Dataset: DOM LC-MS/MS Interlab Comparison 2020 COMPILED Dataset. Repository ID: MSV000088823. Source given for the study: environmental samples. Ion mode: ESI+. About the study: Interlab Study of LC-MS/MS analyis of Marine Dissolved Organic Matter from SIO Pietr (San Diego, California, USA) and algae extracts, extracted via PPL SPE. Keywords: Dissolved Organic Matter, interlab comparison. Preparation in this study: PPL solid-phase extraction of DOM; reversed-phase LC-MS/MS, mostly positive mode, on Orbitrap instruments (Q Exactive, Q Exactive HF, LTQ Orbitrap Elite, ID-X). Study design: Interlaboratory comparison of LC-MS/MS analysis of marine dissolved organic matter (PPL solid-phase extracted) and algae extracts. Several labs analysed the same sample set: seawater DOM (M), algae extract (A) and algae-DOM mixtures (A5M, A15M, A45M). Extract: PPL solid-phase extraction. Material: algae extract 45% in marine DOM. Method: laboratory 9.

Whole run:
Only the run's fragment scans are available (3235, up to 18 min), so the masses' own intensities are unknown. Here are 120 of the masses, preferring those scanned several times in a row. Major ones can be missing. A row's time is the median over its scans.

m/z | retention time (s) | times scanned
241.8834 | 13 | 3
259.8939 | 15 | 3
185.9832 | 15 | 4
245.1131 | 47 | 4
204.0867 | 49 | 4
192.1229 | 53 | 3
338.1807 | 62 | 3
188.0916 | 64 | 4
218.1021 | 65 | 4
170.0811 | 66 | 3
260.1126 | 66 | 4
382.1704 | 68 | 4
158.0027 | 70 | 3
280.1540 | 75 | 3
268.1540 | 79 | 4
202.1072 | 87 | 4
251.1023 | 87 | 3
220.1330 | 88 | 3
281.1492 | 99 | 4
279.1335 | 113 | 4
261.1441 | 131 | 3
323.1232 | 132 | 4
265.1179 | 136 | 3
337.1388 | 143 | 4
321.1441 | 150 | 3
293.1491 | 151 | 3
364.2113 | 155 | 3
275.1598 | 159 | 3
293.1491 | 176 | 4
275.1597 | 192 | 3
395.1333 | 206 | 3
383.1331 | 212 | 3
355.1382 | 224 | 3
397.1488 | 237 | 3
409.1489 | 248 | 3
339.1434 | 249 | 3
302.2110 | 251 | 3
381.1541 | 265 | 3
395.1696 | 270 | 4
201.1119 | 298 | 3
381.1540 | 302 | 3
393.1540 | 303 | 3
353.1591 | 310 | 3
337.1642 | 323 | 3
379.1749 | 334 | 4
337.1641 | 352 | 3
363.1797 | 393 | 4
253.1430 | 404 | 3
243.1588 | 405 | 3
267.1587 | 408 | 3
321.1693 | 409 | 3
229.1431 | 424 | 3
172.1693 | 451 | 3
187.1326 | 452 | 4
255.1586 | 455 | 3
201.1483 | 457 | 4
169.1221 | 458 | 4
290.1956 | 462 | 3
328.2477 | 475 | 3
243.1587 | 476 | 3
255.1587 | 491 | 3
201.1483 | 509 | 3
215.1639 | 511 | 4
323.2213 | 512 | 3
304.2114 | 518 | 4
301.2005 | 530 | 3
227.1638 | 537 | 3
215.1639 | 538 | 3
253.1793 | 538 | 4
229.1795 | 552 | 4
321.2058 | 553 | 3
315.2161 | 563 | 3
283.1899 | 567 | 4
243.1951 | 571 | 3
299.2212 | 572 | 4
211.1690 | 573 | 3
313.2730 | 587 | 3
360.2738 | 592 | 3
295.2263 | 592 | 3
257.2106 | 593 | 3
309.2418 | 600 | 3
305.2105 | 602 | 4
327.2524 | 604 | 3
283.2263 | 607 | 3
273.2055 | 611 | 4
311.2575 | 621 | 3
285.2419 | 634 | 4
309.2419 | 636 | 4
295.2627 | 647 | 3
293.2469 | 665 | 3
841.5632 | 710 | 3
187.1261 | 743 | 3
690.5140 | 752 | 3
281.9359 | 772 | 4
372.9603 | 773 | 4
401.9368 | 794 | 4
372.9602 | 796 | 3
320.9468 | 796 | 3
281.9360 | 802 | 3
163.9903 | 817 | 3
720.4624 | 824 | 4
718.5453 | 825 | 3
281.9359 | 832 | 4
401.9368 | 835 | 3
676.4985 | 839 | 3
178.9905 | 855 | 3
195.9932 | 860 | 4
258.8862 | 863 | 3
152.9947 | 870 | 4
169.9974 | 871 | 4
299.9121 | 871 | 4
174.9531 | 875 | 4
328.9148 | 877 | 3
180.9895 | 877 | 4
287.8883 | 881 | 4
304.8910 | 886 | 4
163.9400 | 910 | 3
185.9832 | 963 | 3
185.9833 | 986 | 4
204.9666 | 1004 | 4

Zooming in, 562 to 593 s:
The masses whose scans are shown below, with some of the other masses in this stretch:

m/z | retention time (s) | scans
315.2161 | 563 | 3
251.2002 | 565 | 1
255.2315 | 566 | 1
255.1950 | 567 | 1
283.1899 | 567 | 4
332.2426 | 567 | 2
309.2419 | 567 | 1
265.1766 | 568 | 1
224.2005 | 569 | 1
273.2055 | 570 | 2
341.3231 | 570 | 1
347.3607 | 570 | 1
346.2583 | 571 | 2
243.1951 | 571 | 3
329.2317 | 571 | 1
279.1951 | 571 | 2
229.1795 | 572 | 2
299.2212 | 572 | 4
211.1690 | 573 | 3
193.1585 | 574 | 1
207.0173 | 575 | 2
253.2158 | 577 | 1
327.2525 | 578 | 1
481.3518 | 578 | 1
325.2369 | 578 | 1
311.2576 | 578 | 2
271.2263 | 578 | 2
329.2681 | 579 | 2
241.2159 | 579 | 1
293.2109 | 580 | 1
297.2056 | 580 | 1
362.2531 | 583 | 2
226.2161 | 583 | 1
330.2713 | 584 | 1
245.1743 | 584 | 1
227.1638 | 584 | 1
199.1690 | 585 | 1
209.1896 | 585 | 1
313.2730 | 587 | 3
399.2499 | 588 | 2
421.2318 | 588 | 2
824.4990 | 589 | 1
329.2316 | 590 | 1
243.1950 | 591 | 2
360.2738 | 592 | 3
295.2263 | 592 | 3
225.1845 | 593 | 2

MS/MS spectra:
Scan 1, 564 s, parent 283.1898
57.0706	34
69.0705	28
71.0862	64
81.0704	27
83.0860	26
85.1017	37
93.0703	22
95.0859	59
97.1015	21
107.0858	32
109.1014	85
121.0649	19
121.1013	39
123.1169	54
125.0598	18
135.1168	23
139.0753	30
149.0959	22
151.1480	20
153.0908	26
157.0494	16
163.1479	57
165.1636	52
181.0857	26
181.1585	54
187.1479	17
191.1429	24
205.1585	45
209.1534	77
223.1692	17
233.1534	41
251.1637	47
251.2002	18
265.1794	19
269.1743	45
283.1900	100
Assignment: Neutral losses: H2O to 265.1794, CH4O to 251.1637, C2H4O2 to 223.1692, C5H8O4 to 151.1480. Ion C16H27O4+, likely [M+H]+ of C16H26O4; structure open. Confidence 0.81.

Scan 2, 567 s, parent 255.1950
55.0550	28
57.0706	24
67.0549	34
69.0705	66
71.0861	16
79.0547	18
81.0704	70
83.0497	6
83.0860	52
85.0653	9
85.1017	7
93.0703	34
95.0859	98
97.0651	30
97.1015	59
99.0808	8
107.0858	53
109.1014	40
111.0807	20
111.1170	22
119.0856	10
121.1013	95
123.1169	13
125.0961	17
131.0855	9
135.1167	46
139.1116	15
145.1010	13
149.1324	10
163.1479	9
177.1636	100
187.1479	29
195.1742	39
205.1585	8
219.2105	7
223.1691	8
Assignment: Neutral losses: C2H4O2 to 195.1742. Fragments: 177.1636 C13H21+, 121.1013 C9H13+, 95.0859 C7H11+. Tentatively 14-methoxy-14-oxotetradecanoic acid, COC(=O)CCCCCCCCCCCCC(=O)O or a related isomer (C15H28O4, [M+H-H2O]+). Confidence 0.52.
Ranked candidates for C15H28O4 [M+H-H2O]+: 0.37 14-methoxy-14-oxotetradecanoic acid, COC(=O)CCCCCCCCCCCCC(=O)O; 0.63 none of these

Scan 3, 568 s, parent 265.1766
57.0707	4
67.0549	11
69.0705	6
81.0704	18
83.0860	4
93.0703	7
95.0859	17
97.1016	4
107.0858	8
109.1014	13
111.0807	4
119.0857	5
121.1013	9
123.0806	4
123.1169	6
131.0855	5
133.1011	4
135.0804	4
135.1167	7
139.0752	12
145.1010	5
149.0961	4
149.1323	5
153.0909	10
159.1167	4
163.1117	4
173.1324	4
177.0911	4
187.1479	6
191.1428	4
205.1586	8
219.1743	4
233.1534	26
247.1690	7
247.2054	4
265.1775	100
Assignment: Tentative composition C14H26NaO3+. A better scan would help confirm this. Confidence 0.74.

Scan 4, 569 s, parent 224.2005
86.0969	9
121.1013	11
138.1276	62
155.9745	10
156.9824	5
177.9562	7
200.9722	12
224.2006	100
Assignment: Assigned product ions: 138.1276 C9H16N+, 121.1013 C9H13+. Ion C14H26NO+, likely [M+H]+ of C14H25NO; structure open. Confidence 0.85.

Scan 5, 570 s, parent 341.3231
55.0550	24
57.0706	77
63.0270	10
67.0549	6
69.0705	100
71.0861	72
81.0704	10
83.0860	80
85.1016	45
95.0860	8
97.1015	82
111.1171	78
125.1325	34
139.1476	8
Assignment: Tentative composition C22H45S+. Confidence 0.63.
Ranked candidates: 0.11 1-ethylsulfanyl-3,7,11,15-tetramethylhexadec-2-ene, CCSCC=C(C)CCCC(C)CCCC(C)CCCC(C)C as [M+H]+; 0.07 CC(=CC[S+](C)C)CCCC(C)CCCC(C)CCCC(C)C as [M]+; 0.82 none of these

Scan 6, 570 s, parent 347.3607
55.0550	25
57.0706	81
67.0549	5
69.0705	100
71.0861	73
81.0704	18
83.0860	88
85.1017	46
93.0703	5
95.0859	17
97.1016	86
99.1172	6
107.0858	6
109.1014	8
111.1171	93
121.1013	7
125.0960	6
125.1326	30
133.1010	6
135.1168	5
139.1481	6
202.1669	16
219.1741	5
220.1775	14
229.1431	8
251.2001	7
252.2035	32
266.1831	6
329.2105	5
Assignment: Low-mass fragments fit 125.1326 C9H17+, 111.1171 C8H15+, 97.1016 C7H13+, 85.1017 C6H13+, 83.0860 C6H11+. No confident formula. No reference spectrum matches.

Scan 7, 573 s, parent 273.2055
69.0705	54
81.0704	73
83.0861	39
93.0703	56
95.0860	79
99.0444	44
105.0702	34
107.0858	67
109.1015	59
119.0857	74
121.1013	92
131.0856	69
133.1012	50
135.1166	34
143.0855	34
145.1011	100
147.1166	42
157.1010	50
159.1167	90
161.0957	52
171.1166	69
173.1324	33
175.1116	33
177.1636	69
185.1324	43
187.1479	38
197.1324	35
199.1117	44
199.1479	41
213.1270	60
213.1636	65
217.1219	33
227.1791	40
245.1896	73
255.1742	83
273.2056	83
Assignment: Comes out with scan 2, and the two masses fit one molecule, C15H28O4, as [M+H-H2O]+ there and [M+H]+ here. That would make the ion C15H29O4+.

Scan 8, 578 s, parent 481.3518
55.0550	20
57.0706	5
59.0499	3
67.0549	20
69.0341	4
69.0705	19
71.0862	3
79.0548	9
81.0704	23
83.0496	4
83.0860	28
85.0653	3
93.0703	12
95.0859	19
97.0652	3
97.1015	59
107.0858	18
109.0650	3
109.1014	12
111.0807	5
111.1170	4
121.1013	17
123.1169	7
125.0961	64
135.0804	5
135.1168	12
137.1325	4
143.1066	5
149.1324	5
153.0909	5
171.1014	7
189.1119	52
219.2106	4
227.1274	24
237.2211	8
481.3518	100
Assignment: Fragments: 189.1119 C9H17O4+, 125.0961 C8H13O+, 97.1015 C7H13+, 83.0860 C6H11+. Tentative composition C28H49O6+. Confidence 0.81.

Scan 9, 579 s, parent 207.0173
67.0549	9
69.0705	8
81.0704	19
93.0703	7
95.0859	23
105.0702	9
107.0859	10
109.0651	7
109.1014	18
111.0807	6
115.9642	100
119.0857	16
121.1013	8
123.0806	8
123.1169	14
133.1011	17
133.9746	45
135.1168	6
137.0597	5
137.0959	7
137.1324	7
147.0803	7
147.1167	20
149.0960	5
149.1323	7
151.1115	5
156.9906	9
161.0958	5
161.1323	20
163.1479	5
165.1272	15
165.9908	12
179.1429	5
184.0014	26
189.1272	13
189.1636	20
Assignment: No confident formula. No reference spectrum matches.

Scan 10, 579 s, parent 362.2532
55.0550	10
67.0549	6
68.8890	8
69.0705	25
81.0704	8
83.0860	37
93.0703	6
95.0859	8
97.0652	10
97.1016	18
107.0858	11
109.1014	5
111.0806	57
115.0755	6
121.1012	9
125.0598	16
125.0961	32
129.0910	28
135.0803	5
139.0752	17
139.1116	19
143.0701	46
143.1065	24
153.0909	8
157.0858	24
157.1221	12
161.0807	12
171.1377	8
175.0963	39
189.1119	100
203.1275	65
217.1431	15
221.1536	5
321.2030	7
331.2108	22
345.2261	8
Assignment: Assigned product ions: 203.1275 C10H19O4+, 189.1119 C9H17O4+, 175.0963 C8H15O4+, 143.0701 C7H11O3+, 111.0806 C7H11O+, 83.0860 C6H11+. Ion C18H36NO6+, likely [M+NH4]+ of C18H32O6; structure open. Confidence 0.75. Class: Fatty Acyls.

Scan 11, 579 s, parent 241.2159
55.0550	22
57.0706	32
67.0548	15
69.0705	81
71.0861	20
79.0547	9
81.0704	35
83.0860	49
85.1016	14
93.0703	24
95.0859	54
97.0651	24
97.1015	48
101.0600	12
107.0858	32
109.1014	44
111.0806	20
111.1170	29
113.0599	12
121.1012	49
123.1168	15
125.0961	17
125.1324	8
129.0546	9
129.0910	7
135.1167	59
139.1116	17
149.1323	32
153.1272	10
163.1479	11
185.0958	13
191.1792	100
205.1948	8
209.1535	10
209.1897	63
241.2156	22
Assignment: Neutral losses: CH4O to 209.1897. Assigned ions: 209.1897 C14H25O+, 191.1792 C14H23+, 121.1012 C9H13+, 95.0859 C7H11+, 83.0860 C6H11+, 69.0705 C5H9+. Ion C15H29O2+, likely [M+H]+ of C15H28O2; structure open. Confidence 0.77. Class: Fatty Acyls.

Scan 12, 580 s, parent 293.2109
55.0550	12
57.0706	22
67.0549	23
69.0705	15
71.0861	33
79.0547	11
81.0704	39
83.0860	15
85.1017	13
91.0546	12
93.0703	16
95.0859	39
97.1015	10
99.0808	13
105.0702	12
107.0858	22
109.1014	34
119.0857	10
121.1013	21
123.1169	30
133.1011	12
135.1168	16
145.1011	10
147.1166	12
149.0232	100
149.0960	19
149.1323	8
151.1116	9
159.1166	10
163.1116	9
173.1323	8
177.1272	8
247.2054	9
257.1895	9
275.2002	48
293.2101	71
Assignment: Neutral losses: H2O to 275.2002. Ion formula C18H29O3+; adduct and structure open. May be an in-source fragment. Confidence 1.00.

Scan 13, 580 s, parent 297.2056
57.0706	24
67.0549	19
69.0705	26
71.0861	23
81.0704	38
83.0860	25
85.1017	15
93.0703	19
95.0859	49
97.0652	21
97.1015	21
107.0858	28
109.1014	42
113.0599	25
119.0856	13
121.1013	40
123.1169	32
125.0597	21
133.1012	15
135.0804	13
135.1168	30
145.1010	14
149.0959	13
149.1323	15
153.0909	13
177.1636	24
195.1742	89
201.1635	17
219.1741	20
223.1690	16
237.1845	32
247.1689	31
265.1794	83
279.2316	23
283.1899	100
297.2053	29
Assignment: Neutral losses: CH4O to 265.1794, C2H4O2 to 237.1845. Tentative composition C17H29O4+. Confidence 0.80.

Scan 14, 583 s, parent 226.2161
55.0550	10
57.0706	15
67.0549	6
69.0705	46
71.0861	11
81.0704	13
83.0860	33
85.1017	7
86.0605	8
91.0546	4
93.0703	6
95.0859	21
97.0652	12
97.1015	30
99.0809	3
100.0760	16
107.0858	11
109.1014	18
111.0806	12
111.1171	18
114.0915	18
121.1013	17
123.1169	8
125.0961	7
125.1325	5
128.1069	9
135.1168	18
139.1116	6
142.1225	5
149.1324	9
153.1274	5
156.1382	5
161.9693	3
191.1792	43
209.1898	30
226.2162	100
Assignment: Assigned ions: 209.1898 C14H25O+, 191.1792 C14H23+, 83.0860 C6H11+, 69.0705 C5H9+. Ion formula C14H28NO+; adduct and structure open. Confidence 1.00. Class: Fatty Acyls.

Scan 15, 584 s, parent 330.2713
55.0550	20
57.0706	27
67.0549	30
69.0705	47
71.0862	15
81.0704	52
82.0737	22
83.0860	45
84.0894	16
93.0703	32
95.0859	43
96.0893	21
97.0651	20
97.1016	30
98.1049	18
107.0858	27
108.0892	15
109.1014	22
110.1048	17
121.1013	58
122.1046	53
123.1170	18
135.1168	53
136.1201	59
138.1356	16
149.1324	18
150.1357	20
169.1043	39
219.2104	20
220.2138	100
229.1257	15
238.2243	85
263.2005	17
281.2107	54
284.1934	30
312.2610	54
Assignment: Neutral losses: H2O to 312.2610. Ion formula C19H37O4+; adduct and structure open. What was isolated is the M+1 isotope of that ion. Confidence 0.98.

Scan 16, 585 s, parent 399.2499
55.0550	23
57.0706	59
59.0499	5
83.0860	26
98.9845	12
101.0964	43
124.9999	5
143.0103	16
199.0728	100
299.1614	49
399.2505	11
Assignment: Tri(butoxyethyl)phosphate, CCCCOCCOP(=O)(OCCOCCCC)OCCOCCCC; C18H39O7P, [M+H]+. No standard was run. Confidence 0.97. Class: Organic phosphoric acids and derivatives.
Ranked candidates for C18H39O7P [M+H]+: 0.97 Tri(butoxyethyl)phosphate, CCCCOCCOP(=O)(OCCOCCCC)OCCOCCCC; 0.03 none of these

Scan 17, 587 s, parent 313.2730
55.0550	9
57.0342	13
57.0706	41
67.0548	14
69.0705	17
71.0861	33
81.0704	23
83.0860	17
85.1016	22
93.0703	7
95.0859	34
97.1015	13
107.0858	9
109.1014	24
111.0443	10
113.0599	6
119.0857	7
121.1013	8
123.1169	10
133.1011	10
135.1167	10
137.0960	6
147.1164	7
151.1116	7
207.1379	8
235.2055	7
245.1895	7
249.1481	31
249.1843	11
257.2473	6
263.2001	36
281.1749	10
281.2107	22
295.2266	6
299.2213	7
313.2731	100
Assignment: Fragments: 95.0859 C7H11+, 57.0706 C4H9+. Probably MG 16:0, C19H38O4, as [M+H-H2O]+. Confidence 0.80.

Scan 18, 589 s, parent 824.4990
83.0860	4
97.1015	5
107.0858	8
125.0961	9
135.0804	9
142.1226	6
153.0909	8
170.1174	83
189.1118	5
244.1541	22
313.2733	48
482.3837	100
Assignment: Ion C40H74NO16+, likely [M+H]+ of C40H73NO16; structure open. Confidence 0.84.

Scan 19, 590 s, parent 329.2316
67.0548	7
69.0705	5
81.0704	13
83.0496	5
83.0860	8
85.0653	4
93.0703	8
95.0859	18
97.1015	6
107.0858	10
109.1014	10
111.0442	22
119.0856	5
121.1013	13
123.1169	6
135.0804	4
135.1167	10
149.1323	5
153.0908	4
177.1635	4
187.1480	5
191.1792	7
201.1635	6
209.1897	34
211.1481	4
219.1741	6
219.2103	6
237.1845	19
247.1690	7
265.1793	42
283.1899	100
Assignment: Neutral losses: C2H6O to 283.1899. Ion C18H33O5+, likely [M+H]+ of C18H32O5; structure open. Confidence 0.87.

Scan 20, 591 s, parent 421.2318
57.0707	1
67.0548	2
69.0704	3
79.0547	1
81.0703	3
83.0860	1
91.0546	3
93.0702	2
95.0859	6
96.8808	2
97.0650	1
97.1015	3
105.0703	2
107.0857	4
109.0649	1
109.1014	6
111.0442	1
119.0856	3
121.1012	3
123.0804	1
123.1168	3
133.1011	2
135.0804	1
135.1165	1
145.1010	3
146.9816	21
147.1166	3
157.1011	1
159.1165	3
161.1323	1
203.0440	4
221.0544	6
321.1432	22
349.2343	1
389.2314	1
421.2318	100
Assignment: Comes out with scan 16, and together they fit one molecule, C18H39O7P, as [M+H]+ there and [M+Na]+ here. That would make the ion C18H39NaO7P+.

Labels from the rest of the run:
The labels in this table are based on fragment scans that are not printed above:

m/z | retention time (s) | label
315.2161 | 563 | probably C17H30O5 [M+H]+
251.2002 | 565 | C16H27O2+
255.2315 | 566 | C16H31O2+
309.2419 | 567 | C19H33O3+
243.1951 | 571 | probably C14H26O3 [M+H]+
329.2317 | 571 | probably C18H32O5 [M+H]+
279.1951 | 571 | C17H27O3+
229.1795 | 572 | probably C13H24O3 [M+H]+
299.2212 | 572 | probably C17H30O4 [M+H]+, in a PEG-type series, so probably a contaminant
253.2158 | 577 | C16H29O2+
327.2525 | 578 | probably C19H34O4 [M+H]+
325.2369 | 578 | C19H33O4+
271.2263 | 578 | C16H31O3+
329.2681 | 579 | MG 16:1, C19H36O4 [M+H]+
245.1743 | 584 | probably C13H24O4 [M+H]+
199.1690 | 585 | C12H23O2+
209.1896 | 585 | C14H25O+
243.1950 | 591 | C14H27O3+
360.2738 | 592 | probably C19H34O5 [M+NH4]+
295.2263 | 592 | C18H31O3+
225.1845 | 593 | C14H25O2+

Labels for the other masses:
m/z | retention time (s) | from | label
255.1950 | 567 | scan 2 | tentatively 14-methoxy-14-oxotetradecanoic acid or an isomer, C15H28O4 [M+H-H2O]+, though it lies in a PEG-type series
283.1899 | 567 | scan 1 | probably C16H26O4 [M+H]+
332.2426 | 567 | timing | probably [M+NH4]+ of the molecule that gives 315.2161 (C17H30O5)
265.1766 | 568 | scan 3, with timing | probably [M+Na]+ of the molecule that gives 243.1951 (C14H26O3)
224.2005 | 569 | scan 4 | probably C14H25NO [M+H]+
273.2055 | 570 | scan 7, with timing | probably [M+H]+ of the molecule that gives 255.1950 (tentatively 14-methoxy-14-oxotetradecanoic acid or an isomer), though it lies in a PEG-type series
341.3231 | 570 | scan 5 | tentatively C22H45S+
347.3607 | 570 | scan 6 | unassigned
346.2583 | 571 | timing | probably [M+NH4]+ of the molecule that gives 329.2317 (C18H32O5)
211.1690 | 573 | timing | probably [M+H-H2O]+ of the molecule that gives 229.1795 (C13H24O3)
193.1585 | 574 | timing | probably [M+H-2H2O]+ of the molecule that gives 229.1795 (C13H24O3)
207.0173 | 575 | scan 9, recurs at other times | unassigned (perhaps background, or a peak's tail)
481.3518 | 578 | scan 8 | tentatively C28H49O6+
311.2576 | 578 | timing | probably [M+H-H2O]+ of the molecule that gives 329.2681 (MG 16:1)
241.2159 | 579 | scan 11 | probably C15H28O2 [M+H]+
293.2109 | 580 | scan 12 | C18H29O3+
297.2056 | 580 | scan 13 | tentatively C17H29O4+
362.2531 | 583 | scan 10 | probably C18H32O6 [M+NH4]+
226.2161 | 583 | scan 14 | C14H28NO+
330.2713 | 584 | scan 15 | perhaps an isotope peak of C19H37O4+
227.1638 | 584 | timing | probably [M+H-H2O]+ of the molecule that gives 245.1743 (C13H24O4)
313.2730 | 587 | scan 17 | likely MG 16:0, C19H38O4 [M+H-H2O]+
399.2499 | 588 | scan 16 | Tri(butoxyethyl)phosphate, C18H39O7P [M+H]+, usually a lab contaminant
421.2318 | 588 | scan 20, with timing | probably [M+Na]+ of the molecule that gives 399.2499 (Tri(butoxyethyl)phosphate), usually a lab contaminant
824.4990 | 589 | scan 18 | probably C40H73NO16 [M+H]+
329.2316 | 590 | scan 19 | probably C18H32O5 [M+H]+

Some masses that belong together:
- At 563 s, 2 masses probably come from one molecule, C17H30O5: 315.2161 [M+H]+ and 332.2426 [M+NH4]+.
- At 567 s, 2 masses probably come from one molecule, tentatively 14-methoxy-14-oxotetradecanoic acid or an isomer (C15H28O4), though it lies in a PEG-type series: 255.1950 [M+H-H2O]+ and 273.2055 [M+H]+.
- At 571 s, 2 masses probably come from one molecule, C14H26O3: 243.1951 [M+H]+ and 265.1766 [M+Na]+.
- At 571 s, 2 masses probably come from one molecule, C18H32O5: 329.2317 [M+H]+ and 346.2583 [M+NH4]+.
- At 572 s, 3 masses probably come from one molecule, C13H24O3: 229.1795 [M+H]+, 211.1690 [M+H-H2O]+ and 193.1585 [M+H-2H2O]+.
- At 579 s, 2 masses probably come from one molecule, MG 16:1 (C19H36O4): 329.2681 [M+H]+ and 311.2576 [M+H-H2O]+.
- At 584 s, 2 masses probably come from one molecule, C13H24O4: 245.1743 [M+H]+ and 227.1638 [M+H-H2O]+.
- At 588 s, 2 masses probably come from one molecule, Tri(butoxyethyl)phosphate (C18H39O7P), usually a lab contaminant: 399.2499 [M+H]+ and 421.2318 [M+Na]+.